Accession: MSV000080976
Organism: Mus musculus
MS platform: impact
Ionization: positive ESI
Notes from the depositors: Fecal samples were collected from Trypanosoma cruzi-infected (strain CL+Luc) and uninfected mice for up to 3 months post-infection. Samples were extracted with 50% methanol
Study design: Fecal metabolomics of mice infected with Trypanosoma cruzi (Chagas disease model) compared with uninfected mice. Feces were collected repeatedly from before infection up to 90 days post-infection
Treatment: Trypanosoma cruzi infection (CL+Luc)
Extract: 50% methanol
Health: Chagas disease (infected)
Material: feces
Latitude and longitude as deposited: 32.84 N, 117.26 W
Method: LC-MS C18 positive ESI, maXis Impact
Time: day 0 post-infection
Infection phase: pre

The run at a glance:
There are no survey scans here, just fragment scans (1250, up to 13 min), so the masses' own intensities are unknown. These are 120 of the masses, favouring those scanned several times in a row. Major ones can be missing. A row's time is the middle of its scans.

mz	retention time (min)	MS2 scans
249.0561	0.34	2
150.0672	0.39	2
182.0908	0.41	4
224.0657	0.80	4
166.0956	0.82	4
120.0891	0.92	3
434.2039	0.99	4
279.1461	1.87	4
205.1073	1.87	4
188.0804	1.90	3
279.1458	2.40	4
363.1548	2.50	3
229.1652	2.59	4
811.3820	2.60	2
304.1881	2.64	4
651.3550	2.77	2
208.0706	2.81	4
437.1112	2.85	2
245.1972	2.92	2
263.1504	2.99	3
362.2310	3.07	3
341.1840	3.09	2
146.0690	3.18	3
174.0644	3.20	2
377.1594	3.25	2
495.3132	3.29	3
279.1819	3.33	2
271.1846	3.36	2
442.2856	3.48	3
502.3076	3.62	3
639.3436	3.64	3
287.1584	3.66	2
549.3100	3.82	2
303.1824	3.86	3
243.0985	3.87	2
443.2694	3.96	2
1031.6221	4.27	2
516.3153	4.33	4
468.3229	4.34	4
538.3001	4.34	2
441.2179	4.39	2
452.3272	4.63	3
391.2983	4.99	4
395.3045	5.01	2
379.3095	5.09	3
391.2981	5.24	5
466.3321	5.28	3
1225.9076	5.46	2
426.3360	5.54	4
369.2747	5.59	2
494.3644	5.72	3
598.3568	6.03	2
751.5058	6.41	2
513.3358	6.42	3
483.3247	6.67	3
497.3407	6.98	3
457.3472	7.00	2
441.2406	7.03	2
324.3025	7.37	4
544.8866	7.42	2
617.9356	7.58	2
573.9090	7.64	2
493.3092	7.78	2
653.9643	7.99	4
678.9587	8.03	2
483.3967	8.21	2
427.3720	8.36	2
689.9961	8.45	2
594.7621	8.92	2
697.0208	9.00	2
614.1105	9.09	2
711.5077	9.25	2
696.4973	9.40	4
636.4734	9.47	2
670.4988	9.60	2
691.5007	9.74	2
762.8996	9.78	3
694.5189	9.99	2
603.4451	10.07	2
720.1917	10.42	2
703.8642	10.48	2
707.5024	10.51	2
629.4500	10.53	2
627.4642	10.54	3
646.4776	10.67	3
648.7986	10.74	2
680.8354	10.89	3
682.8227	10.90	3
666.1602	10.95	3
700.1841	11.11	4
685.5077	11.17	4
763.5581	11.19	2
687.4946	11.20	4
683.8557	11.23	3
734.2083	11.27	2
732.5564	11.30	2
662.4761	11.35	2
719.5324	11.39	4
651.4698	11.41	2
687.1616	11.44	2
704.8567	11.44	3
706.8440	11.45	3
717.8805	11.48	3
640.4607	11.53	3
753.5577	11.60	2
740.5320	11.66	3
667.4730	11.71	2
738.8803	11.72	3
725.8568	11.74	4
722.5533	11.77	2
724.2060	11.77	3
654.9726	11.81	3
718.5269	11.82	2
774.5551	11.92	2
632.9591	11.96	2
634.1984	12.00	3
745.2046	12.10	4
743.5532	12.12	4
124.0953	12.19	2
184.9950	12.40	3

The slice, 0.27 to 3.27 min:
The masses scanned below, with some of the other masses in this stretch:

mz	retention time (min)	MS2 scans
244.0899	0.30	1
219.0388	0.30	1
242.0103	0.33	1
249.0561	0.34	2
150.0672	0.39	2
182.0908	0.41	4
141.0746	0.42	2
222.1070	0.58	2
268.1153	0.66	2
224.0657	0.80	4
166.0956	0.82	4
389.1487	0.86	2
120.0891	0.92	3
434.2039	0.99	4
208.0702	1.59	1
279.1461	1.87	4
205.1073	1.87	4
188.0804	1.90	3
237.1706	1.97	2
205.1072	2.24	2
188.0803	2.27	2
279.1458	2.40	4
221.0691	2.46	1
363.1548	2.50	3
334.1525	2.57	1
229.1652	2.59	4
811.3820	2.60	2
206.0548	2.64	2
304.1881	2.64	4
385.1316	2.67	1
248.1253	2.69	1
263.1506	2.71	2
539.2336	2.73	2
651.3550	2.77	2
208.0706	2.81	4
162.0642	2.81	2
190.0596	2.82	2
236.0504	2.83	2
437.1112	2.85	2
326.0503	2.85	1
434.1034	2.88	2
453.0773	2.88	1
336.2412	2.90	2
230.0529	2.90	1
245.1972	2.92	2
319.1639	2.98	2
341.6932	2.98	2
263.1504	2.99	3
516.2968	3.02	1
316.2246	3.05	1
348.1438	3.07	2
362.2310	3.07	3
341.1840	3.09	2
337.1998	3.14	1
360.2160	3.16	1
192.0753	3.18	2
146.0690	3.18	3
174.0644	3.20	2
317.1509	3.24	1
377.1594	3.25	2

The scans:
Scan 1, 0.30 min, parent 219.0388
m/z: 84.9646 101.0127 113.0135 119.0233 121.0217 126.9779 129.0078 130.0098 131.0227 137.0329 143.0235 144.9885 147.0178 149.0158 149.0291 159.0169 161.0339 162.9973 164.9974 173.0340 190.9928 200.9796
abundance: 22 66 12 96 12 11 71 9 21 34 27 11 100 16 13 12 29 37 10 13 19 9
Neutral losses: CH2O2 to 173.0340, C2H4O2 to 159.0169. Formula: undetermined. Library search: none.

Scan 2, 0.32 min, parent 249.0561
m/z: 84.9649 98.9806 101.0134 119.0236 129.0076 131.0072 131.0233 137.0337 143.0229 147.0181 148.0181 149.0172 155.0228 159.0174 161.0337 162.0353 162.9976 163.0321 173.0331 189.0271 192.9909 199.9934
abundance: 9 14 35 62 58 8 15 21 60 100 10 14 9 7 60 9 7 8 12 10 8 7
Ranked ion formulas (unconfirmed): C8H13N2O5S+, score 0.10. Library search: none.

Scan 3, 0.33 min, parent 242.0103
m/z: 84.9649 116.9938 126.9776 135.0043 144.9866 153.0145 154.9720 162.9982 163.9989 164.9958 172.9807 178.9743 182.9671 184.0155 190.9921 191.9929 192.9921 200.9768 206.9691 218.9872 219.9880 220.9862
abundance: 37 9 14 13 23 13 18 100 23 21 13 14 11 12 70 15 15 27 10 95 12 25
Reads as inorganic or metal-containing ion. (p = 0.80)

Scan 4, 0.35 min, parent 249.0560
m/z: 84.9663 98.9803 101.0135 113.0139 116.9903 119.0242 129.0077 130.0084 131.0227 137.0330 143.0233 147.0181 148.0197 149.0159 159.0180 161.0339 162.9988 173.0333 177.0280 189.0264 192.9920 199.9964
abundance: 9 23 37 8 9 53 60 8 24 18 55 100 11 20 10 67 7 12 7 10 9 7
Ranked ion formulas (unconfirmed): C8H13N2O5S+, score 0.10. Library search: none.

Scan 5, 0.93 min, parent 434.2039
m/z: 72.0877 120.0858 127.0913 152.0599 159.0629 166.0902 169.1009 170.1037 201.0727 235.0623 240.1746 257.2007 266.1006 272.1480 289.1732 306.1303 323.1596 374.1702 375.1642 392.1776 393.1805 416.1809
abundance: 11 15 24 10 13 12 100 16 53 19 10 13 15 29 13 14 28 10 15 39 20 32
Neutral losses: C6H10O5 to 272.1480. Formula: undetermined. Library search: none.

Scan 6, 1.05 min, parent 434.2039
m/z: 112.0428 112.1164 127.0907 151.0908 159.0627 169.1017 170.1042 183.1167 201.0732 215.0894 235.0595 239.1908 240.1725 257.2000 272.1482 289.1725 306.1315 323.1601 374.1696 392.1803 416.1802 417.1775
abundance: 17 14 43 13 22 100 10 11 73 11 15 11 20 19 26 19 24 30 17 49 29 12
Neutral losses: NH3 to 417.1775, C6H10O5 to 272.1482. Formula: undetermined. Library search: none.

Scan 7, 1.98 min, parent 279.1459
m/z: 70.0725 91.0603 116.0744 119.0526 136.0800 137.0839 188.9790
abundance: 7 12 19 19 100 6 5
Ion formula probably C12H23O7+. This spectrum alone may not be enough to confirm it. Some main peaks are unassigned, so the spectrum may be mixed.

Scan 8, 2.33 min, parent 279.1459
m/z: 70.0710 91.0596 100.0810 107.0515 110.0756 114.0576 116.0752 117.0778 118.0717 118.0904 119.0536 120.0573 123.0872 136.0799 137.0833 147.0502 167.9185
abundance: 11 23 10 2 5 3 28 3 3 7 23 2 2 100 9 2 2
Ion formula probably C12H23O7+. This spectrum alone may not be enough to confirm it. Some main peaks are unassigned, so the spectrum may be mixed.

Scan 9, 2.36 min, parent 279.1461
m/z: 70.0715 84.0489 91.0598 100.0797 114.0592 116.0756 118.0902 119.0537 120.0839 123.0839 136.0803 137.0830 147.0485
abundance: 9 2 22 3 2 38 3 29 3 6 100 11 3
Ion formula probably C12H23O7+. This spectrum alone may not be enough to confirm it. Some main peaks are unassigned, so the spectrum may be mixed.

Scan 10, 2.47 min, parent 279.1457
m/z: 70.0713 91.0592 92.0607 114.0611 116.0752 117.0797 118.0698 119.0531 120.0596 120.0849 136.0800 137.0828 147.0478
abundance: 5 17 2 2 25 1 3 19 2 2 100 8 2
Ion formula probably C12H23O7+. This spectrum alone may not be enough to confirm it. Some main peaks are unassigned, so the spectrum may be mixed.

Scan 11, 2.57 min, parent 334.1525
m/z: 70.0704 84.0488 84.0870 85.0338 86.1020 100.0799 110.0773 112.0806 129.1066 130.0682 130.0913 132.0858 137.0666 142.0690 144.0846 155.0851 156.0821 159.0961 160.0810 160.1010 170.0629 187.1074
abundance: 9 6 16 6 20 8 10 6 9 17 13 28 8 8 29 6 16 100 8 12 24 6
Small ions: 156.0821 C11H10N+. Formula: undetermined. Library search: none.

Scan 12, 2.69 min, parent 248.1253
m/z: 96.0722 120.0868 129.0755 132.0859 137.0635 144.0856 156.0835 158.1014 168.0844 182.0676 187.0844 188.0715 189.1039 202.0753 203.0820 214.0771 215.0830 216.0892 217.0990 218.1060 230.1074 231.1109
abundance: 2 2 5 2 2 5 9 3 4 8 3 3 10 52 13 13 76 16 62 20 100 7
Reads as metal adduct ion. (p = 0.51)

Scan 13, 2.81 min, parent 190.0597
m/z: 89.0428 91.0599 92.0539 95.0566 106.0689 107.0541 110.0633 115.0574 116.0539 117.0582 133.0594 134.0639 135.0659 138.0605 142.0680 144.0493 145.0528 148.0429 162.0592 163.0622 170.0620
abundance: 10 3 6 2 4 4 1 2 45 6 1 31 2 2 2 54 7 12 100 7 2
Probably not a sample metabolite as such: aluminium adduct ion, AlC10H11O2+. (p = 0.58)

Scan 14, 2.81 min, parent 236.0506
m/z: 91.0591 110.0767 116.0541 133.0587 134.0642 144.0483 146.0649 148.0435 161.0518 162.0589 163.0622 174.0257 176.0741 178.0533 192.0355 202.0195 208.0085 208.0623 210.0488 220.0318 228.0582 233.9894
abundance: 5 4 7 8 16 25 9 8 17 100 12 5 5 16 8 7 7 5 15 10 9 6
Ranked ion formulas (unconfirmed): C8H15NO3PS+, score 0.09. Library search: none.

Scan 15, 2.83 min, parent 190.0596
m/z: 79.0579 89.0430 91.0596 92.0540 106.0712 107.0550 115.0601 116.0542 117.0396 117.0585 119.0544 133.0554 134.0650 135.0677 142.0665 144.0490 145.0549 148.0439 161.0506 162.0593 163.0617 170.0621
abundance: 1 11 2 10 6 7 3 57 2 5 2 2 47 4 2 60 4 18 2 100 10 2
Probably not a sample metabolite as such: aluminium adduct ion, AlC10H11O2+. (p = 0.58)

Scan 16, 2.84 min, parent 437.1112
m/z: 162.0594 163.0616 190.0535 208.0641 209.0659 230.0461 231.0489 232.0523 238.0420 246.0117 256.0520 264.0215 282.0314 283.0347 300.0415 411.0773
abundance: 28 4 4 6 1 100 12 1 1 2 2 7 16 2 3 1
Formula: undetermined. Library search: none.

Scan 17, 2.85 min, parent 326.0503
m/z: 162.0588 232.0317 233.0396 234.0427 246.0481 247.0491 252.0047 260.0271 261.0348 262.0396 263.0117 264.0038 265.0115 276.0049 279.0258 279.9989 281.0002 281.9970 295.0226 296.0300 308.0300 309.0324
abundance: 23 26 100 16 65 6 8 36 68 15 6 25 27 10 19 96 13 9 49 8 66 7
Ranked ion formulas (unconfirmed): C17H10ClFN3O+, score 0.52. If right, neutral C17H9ClFN3O, [M+H]+. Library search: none.

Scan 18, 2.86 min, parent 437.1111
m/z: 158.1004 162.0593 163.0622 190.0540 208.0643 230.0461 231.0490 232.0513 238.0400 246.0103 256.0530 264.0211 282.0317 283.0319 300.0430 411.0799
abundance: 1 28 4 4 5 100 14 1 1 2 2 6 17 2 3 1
Formula: undetermined. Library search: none.

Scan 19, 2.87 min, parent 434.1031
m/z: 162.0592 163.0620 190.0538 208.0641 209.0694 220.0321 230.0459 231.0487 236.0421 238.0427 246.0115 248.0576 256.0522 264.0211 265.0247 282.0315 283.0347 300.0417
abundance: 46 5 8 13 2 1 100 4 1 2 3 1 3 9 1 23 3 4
Ranked ion formulas (unconfirmed): C19H20N3O7S+, score 0.40. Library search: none.

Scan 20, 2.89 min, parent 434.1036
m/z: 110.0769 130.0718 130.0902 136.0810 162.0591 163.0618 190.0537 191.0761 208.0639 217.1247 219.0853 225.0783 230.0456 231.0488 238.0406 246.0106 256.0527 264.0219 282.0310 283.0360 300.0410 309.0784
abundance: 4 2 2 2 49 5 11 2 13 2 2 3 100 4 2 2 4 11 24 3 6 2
Ranked ion formulas (unconfirmed): C19H20N3O7S+, score 0.32. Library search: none.

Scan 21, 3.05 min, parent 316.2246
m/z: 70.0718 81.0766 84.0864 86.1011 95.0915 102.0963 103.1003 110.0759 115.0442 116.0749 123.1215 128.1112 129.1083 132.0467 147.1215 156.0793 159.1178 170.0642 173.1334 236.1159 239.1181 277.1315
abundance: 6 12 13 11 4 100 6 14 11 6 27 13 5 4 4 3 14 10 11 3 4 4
Ion formula probably C15H30N3O4+. This scan alone may not settle the call. Some main peaks are unassigned, so the spectrum may be mixed.

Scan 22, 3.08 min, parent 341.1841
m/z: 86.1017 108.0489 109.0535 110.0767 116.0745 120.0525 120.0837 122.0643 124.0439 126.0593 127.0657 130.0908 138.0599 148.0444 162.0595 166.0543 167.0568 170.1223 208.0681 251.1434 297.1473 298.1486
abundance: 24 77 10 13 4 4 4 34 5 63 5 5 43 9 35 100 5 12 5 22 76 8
Ion formula probably C18H26N2NaO3+. This ion alone may not settle the call. Some main peaks are unassigned, so the spectrum may be mixed.

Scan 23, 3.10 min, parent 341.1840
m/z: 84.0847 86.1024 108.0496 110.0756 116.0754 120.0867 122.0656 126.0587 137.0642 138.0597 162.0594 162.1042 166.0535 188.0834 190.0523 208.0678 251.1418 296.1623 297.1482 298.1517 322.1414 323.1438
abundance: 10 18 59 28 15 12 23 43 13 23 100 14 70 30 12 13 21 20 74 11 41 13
Neutral losses: CH3NO to 296.1623. Formula: undetermined. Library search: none.

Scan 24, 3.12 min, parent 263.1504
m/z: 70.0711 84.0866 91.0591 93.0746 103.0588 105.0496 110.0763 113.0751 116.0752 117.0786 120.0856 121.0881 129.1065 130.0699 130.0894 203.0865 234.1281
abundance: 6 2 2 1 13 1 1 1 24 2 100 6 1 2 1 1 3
Ion formula probably C12H23O6+. This spectrum alone may not be enough to confirm it. Some main peaks are unassigned, so the spectrum may be mixed.

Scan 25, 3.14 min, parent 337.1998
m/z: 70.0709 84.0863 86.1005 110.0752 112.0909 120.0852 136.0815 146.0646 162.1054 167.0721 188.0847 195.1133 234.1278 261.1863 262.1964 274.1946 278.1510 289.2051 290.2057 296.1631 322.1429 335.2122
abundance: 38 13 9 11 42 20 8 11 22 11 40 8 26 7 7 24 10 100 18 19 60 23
Probably not a sample metabolite as such: calcium adduct ion, CaC14H35NO3S+. (p = 0.59)

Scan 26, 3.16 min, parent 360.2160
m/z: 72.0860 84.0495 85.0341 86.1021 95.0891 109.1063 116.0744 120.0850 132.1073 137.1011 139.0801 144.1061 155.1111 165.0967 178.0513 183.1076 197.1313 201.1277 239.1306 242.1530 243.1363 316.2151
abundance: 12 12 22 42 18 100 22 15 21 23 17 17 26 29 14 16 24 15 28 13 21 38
Ion formula C16H30N3O6+; adduct and structure open. This scan alone may not settle the call. Some main peaks are unassigned, so the spectrum may be mixed.

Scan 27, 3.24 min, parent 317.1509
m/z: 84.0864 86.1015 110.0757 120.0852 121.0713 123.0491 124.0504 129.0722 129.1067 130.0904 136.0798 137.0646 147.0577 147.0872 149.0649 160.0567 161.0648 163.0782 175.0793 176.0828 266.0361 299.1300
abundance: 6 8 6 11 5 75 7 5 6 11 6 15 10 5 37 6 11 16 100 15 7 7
Ion formula probably C15H22N2NaO4+. This ion alone may not settle the call.

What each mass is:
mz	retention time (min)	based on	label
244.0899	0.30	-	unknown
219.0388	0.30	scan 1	unknown
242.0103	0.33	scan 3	probably an inorganic or metal-containing ion
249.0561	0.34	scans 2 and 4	unknown
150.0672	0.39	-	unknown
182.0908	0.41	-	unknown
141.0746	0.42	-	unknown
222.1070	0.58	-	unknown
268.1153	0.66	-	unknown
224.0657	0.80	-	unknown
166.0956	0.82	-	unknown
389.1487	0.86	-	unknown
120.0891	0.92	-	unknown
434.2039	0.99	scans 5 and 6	unknown
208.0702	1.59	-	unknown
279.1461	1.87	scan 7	tentatively C12H23O7+ (the spectrum may be mixed)
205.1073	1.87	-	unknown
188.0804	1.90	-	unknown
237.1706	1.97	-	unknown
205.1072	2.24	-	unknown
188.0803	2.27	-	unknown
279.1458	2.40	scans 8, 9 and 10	tentatively C12H23O7+ (the spectrum may be mixed)
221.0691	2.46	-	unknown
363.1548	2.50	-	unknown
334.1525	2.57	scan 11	unknown
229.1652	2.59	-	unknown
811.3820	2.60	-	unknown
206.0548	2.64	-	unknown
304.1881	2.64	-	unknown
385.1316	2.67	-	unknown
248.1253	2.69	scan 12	probably a metal adduct ion
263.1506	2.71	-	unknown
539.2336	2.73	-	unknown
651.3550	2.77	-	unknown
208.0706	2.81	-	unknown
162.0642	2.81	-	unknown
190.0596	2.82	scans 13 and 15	probably an aluminium adduct ion
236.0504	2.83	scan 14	unknown
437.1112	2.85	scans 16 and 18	unknown
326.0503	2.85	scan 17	unknown
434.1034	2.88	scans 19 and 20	unknown
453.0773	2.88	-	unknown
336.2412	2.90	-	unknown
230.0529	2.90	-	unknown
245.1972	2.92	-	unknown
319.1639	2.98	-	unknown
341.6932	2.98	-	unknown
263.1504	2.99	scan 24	tentatively C12H23O6+ (the spectrum may be mixed)
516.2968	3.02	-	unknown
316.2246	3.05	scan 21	tentatively C15H30N3O4+ (the spectrum may be mixed)
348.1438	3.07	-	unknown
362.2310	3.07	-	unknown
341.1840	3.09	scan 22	tentatively C18H26N2NaO3+ (the spectrum may be mixed)
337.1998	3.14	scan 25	probably a calcium adduct ion
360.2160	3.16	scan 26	probably C16H30N3O6+ (the spectrum may be mixed)
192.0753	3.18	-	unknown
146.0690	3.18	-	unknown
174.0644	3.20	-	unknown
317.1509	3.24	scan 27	tentatively C15H22N2NaO4+
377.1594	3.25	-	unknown